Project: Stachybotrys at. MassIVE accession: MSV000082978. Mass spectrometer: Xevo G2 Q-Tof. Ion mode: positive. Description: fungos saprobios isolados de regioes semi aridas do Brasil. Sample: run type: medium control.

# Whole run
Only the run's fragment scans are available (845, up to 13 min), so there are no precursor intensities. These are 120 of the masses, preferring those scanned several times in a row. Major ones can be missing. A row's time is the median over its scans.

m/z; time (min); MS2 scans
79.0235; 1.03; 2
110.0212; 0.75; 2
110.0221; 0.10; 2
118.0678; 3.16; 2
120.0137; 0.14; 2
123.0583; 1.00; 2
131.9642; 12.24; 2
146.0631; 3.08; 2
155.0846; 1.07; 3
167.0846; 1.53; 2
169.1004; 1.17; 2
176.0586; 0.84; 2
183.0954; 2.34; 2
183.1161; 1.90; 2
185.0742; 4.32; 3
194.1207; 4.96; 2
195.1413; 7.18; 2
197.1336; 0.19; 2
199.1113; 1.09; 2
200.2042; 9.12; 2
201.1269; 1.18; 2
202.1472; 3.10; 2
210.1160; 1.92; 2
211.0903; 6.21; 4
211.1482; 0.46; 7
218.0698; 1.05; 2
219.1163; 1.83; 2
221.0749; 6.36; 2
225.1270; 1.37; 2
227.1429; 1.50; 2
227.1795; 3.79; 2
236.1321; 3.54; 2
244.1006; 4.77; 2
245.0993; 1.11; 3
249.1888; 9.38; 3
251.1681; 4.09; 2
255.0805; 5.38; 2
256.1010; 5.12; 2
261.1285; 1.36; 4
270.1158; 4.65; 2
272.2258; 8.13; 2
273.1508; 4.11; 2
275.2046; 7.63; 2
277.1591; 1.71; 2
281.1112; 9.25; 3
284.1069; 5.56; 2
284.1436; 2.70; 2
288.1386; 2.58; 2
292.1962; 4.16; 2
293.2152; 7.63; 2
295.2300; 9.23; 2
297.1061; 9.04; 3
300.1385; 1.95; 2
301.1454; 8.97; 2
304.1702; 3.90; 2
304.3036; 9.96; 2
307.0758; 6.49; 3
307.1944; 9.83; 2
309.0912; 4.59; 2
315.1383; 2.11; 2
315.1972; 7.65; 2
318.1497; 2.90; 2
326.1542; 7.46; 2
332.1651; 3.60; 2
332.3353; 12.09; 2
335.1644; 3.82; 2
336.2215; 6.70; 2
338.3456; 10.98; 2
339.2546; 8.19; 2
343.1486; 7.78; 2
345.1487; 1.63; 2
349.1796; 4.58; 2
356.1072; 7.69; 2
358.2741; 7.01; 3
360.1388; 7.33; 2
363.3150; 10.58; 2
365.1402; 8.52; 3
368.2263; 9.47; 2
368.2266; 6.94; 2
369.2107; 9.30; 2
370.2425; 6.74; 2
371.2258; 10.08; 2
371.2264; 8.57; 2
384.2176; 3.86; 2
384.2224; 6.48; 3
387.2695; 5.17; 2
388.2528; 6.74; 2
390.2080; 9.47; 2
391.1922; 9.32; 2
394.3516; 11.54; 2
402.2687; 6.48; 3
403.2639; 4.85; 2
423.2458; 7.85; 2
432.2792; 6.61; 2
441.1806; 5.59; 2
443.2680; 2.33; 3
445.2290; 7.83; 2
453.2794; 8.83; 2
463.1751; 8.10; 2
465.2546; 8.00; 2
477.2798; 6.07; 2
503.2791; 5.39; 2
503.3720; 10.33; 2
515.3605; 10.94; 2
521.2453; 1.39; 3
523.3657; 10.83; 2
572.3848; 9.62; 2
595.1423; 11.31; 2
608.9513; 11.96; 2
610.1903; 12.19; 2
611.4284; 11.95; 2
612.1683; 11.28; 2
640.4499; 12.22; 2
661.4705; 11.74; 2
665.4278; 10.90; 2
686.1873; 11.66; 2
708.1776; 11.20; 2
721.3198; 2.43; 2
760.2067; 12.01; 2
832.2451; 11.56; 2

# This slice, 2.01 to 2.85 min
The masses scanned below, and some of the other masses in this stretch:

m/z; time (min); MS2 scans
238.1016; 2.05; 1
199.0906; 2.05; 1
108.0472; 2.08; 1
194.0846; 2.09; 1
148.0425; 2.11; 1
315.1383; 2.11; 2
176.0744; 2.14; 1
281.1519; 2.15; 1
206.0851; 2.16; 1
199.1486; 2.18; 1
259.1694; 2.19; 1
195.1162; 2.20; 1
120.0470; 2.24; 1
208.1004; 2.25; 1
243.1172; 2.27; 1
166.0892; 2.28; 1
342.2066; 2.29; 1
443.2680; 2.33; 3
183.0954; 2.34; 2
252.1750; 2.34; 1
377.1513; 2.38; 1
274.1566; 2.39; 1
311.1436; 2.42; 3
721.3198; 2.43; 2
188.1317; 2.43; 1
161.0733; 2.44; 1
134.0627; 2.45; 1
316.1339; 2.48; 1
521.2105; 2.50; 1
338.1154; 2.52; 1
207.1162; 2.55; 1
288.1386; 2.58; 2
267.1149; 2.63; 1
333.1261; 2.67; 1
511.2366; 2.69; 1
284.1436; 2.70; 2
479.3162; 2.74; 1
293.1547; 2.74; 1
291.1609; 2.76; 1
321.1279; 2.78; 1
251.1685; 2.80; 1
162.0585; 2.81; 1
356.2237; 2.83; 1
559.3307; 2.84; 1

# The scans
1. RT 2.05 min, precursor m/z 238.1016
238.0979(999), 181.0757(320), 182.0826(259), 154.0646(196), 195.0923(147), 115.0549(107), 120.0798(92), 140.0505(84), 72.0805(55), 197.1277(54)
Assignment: Losses from the precursor: HNCO to 195.0923. Small ions: 115.0549 C9H7+, 72.0805 C4H10N+.

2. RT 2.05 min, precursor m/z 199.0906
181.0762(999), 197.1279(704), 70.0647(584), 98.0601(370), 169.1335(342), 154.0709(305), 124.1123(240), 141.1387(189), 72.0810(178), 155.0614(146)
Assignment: Small ions: 124.1123 C8H14N+, 72.0810 C4H10N+, 70.0647 C4H8N+.

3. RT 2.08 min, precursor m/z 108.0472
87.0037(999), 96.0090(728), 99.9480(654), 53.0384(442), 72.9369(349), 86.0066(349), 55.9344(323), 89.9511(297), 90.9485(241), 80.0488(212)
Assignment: Unassigned.

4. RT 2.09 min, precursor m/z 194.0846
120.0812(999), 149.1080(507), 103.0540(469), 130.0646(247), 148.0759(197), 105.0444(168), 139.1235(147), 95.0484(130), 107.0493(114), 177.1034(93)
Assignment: Losses from the precursor: C2H2O3 to 120.0812.

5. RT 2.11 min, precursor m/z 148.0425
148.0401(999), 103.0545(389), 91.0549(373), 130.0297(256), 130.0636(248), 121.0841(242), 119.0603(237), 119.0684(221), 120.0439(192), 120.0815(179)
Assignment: Losses from the precursor: H2O to 130.0297.

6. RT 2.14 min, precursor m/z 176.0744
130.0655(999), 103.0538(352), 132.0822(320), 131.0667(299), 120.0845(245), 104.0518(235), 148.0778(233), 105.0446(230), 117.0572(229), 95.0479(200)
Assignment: Losses from the precursor: CO to 148.0778, CO2 to 132.0822.

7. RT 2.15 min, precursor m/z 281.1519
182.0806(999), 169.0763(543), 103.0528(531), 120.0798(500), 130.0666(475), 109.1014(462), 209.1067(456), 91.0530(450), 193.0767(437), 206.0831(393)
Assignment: Small ions: 109.1014 C8H13+.

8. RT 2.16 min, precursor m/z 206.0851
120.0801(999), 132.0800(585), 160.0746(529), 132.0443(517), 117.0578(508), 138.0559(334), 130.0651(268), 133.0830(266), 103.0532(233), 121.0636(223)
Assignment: Small ions: 132.0800 C9H10N+.

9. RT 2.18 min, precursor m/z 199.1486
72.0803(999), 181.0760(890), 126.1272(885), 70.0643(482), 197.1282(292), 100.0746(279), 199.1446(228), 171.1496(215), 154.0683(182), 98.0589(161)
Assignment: No confident match or formula.

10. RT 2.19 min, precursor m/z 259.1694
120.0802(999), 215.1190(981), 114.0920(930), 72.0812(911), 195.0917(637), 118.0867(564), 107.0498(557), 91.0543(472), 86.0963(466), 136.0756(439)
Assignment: Small ions: 107.0498 C7H7O+, 91.0543 C7H7+, 86.0963 C5H12N+, 72.0812 C4H10N+.

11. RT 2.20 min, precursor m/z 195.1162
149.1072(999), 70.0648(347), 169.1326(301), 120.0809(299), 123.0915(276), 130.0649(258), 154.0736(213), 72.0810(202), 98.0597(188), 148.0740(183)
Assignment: Small ions: 72.0810 C4H10N+.

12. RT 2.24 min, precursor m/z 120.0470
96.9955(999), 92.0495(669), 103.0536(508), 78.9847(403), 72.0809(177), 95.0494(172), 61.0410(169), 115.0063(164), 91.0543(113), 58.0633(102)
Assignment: Small ions: 72.0809 C4H10N+.

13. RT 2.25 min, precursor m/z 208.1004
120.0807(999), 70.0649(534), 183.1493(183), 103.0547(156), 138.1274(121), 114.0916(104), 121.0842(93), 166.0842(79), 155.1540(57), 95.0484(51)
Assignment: Small ions: 114.0916 C6H12NO+, 70.0649 C4H8N+.

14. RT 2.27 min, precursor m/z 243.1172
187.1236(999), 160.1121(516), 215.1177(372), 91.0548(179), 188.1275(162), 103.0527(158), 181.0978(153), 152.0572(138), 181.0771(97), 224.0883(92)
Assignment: Small ions: 91.0548 C7H7+.

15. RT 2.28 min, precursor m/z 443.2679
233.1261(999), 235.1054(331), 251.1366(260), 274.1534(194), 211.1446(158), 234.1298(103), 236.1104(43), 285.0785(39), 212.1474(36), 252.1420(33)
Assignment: The ion is C22H36N4NaO4+. A better scan would help confirm this.
Fragment ions:
  251.1366: C11H20N2NaO3+
  235.1054: C10H16N2NaO3+
  233.1261: C11H18N2NaO2+

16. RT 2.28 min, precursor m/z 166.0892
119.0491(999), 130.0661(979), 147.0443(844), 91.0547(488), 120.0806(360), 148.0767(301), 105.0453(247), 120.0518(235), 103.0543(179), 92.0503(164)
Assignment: C9H12NO2+; most likely C9H11NO2 as [M+H]+. No structure assigned.

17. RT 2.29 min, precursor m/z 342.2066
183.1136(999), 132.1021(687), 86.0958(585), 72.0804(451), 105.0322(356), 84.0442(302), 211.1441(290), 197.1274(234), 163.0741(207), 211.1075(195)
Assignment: Ion formula probably C16H28N3O5+. A better scan would help confirm this.
Fragment ions:
  211.1441: C11H19N2O2+
  211.1075: C10H15N2O3+
  197.1274: C10H17N2O2+
  183.1136: C9H15N2O2+
  163.0741: C10H11O2+
  132.1021: C6H14NO2+
  86.0958: C5H12N+
  84.0442: C4H6NO+
  72.0804: C4H10N+

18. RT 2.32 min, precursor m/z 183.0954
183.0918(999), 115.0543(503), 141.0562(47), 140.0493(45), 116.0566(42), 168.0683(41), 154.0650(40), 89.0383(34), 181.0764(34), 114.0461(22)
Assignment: Unknown.

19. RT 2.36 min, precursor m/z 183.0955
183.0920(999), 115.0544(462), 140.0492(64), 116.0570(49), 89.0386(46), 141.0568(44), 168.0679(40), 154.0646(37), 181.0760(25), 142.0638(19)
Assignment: Unknown.

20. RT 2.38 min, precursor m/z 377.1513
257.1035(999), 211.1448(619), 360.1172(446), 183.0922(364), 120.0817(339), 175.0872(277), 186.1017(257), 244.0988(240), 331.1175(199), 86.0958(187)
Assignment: Small ions: 86.0958 C5H12N+.

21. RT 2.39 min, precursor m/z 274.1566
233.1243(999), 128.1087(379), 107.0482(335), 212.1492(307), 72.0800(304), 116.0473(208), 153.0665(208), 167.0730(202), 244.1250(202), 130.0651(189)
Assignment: Small ions: 130.0651 C9H8N+, 72.0800 C4H10N+.

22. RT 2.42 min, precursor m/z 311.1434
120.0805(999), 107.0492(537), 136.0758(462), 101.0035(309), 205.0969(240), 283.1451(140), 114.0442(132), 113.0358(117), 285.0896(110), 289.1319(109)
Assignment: C18H19N2O3+; most likely C18H18N2O3 as [M+H]+. No structure assigned.
Fragment ions:
  283.1451: C17H19N2O2+ loss of CO
  205.0969: C11H13N2O2+
  136.0758: C8H10NO+
  120.0805: C8H10N+
  107.0492: C7H7O+
Structure candidates for C18H18N2O3 [M+H]+, most likely first:
  cyclo(L-Tyr-Phe), O=C1NC(Cc2ccc(O)cc2)C(=O)NC1Cc1ccccc1 (0.48)
  not listed (0.52)

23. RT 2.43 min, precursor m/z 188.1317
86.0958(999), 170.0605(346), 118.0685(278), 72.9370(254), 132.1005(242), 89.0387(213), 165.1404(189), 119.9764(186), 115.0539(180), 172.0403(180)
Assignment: Small ions: 115.0539 C9H7+.

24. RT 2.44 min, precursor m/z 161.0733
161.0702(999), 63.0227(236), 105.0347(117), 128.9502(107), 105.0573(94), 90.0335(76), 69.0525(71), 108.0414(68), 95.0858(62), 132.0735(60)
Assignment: Small ions: 95.0858 C7H11+.

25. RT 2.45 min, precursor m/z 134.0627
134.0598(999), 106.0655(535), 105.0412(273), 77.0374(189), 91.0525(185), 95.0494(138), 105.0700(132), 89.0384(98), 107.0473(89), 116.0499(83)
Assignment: Ion formula probably C5H9FNO2+.

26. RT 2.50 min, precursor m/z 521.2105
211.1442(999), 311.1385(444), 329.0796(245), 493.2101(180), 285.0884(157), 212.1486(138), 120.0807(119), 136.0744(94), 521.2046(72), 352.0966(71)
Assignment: Losses from the precursor: CO to 493.2101. Small ions: 120.0807 C8H10N+.

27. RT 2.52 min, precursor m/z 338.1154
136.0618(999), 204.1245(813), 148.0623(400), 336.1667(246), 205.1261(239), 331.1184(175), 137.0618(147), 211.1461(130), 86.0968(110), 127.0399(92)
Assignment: Small ions: 86.0968 C5H12N+.

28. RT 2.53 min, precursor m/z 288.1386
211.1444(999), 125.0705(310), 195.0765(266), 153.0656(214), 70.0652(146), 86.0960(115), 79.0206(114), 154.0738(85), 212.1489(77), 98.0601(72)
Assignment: Small ions: 86.0960 C5H12N+, 70.0652 C4H8N+.

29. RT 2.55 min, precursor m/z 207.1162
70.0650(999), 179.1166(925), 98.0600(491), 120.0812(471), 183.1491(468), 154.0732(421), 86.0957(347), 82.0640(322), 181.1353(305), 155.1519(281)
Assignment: Ion formula probably C11H15N2O2+. A better scan would help confirm this.
Fragment ions:
  179.1166: C10H15N2O+ loss of CO
  154.0732: C7H10N2O2+•
  120.0812: C8H10N+ loss of C3H5NO2
  98.0600: C5H8NO+
  86.0957: C5H12N+
  82.0640: C5H8N+
  70.0650: C4H8N+

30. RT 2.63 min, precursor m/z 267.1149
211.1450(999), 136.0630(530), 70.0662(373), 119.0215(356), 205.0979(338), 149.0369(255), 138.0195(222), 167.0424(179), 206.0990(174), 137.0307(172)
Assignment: The ion is C16H15N2O2+. This ion alone may not settle the call. Much of the strong signal is not assigned to this ion.

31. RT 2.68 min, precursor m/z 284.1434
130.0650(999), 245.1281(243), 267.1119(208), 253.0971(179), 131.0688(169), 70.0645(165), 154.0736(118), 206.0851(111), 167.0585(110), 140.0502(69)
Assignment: [M+H]+ of C16H17N3O2; probably cyclo(L-Trp-L-Pro), O=C1NC(Cc2c[nH]c3ccccc23)C(=O)N2CCCC12 or a near isomer.
Fragment ions:
  267.1119: C16H15N2O2+ loss of NH3
  253.0971: C15H13N2O2+ loss of CH5N
  245.1281: C14H17N2O2+ loss of C2HN
  154.0736: C7H10N2O2+•
  140.0502: C10H6N+
  130.0650: C9H8N+
  70.0645: C4H8N+

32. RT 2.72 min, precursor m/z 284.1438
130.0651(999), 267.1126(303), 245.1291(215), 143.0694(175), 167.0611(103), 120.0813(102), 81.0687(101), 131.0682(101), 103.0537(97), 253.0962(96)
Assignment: C16H18N3O2+; most likely C16H17N3O2 as [M+H]+. No structure assigned. A better scan would help confirm this.
Fragment ions:
  267.1126: C16H15N2O2+ loss of NH3
  253.0962: C15H13N2O2+ loss of CH5N
  245.1291: C14H17N2O2+ loss of C2HN
  167.0611: C11H7N2+
  130.0651: C9H8N+
  120.0813: C8H10N+
  103.0537: C8H7+
  81.0687: C6H9+

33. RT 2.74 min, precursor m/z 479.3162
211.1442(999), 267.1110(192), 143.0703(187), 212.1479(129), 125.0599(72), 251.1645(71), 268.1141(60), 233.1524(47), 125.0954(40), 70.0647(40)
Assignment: Small ions: 125.0599 C7H9O2+. Formula candidates: C26H43N2O6+ 0.40.

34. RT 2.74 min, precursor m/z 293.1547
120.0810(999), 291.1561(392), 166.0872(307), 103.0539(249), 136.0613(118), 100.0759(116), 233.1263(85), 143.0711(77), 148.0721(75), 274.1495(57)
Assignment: Small ions: 120.0810 C8H10N+, 103.0539 C8H7+, 100.0759 C5H10NO+.

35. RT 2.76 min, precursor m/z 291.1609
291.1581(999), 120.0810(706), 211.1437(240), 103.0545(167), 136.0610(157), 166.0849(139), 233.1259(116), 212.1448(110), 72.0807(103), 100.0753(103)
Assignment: Small ions: 120.0810 C8H10N+, 103.0545 C8H7+, 72.0807 C4H10N+.

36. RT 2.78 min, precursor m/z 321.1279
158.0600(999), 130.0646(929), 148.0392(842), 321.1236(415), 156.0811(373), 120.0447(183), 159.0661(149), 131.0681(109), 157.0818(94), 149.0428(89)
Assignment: C19H17N2O3+; most likely C19H16N2O3 as [M+H]+. No structure assigned.
Fragment ions:
  321.1236: C19H17N2O3+ precursor
  158.0600: C10H8NO+
  156.0811: C11H10N+
  148.0392: C8H6NO2+
  130.0646: C9H8N+
  120.0447: C7H6NO+

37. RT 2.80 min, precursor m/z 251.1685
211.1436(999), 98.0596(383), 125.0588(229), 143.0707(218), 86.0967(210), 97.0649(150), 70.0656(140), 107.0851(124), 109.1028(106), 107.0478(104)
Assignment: No annotation.

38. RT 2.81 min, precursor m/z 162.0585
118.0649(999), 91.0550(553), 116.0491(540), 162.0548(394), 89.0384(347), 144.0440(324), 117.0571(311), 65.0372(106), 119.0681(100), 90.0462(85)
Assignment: Ion formula probably C6H12NO2S+. The call may need more than this one scan.

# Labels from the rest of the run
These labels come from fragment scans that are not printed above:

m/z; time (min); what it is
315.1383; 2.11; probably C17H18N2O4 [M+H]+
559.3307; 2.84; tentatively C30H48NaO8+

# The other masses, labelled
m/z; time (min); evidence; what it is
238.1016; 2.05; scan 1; unassigned
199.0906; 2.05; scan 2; unassigned
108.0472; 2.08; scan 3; unassigned
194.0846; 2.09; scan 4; unassigned
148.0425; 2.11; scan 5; unassigned
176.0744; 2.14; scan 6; unassigned
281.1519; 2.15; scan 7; unassigned
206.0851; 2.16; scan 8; unassigned
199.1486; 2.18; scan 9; unassigned
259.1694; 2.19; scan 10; unassigned
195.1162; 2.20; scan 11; unassigned
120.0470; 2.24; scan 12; unassigned
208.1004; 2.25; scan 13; unassigned
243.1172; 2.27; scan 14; unassigned
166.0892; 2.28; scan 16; probably C9H11NO2 [M+H]+
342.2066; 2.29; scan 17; tentatively C16H28N3O5+
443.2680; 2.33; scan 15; probably C22H36N4NaO4+
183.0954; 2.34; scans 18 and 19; unassigned
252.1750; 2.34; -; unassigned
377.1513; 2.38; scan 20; unassigned
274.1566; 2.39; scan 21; unassigned
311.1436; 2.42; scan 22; probably C18H18N2O3 [M+H]+
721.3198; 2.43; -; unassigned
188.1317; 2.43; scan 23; unassigned
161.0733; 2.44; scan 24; unassigned
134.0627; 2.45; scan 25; tentatively C5H9FNO2+
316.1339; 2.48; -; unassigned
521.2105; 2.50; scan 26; unassigned
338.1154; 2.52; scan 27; unassigned
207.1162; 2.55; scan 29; tentatively C11H15N2O2+
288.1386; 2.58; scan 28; unassigned
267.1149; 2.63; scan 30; probably C16H15N2O2+ (the spectrum may be mixed)
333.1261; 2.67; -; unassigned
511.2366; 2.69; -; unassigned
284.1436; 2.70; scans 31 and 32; likely cyclo(L-Trp-L-Pro) or an isomer, C16H17N3O2 [M+H]+
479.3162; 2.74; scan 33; unassigned
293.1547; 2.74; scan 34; unassigned
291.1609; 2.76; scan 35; unassigned
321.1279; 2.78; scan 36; probably C19H16N2O3 [M+H]+
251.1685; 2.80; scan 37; unassigned
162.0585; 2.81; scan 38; tentatively C6H12NO2S+
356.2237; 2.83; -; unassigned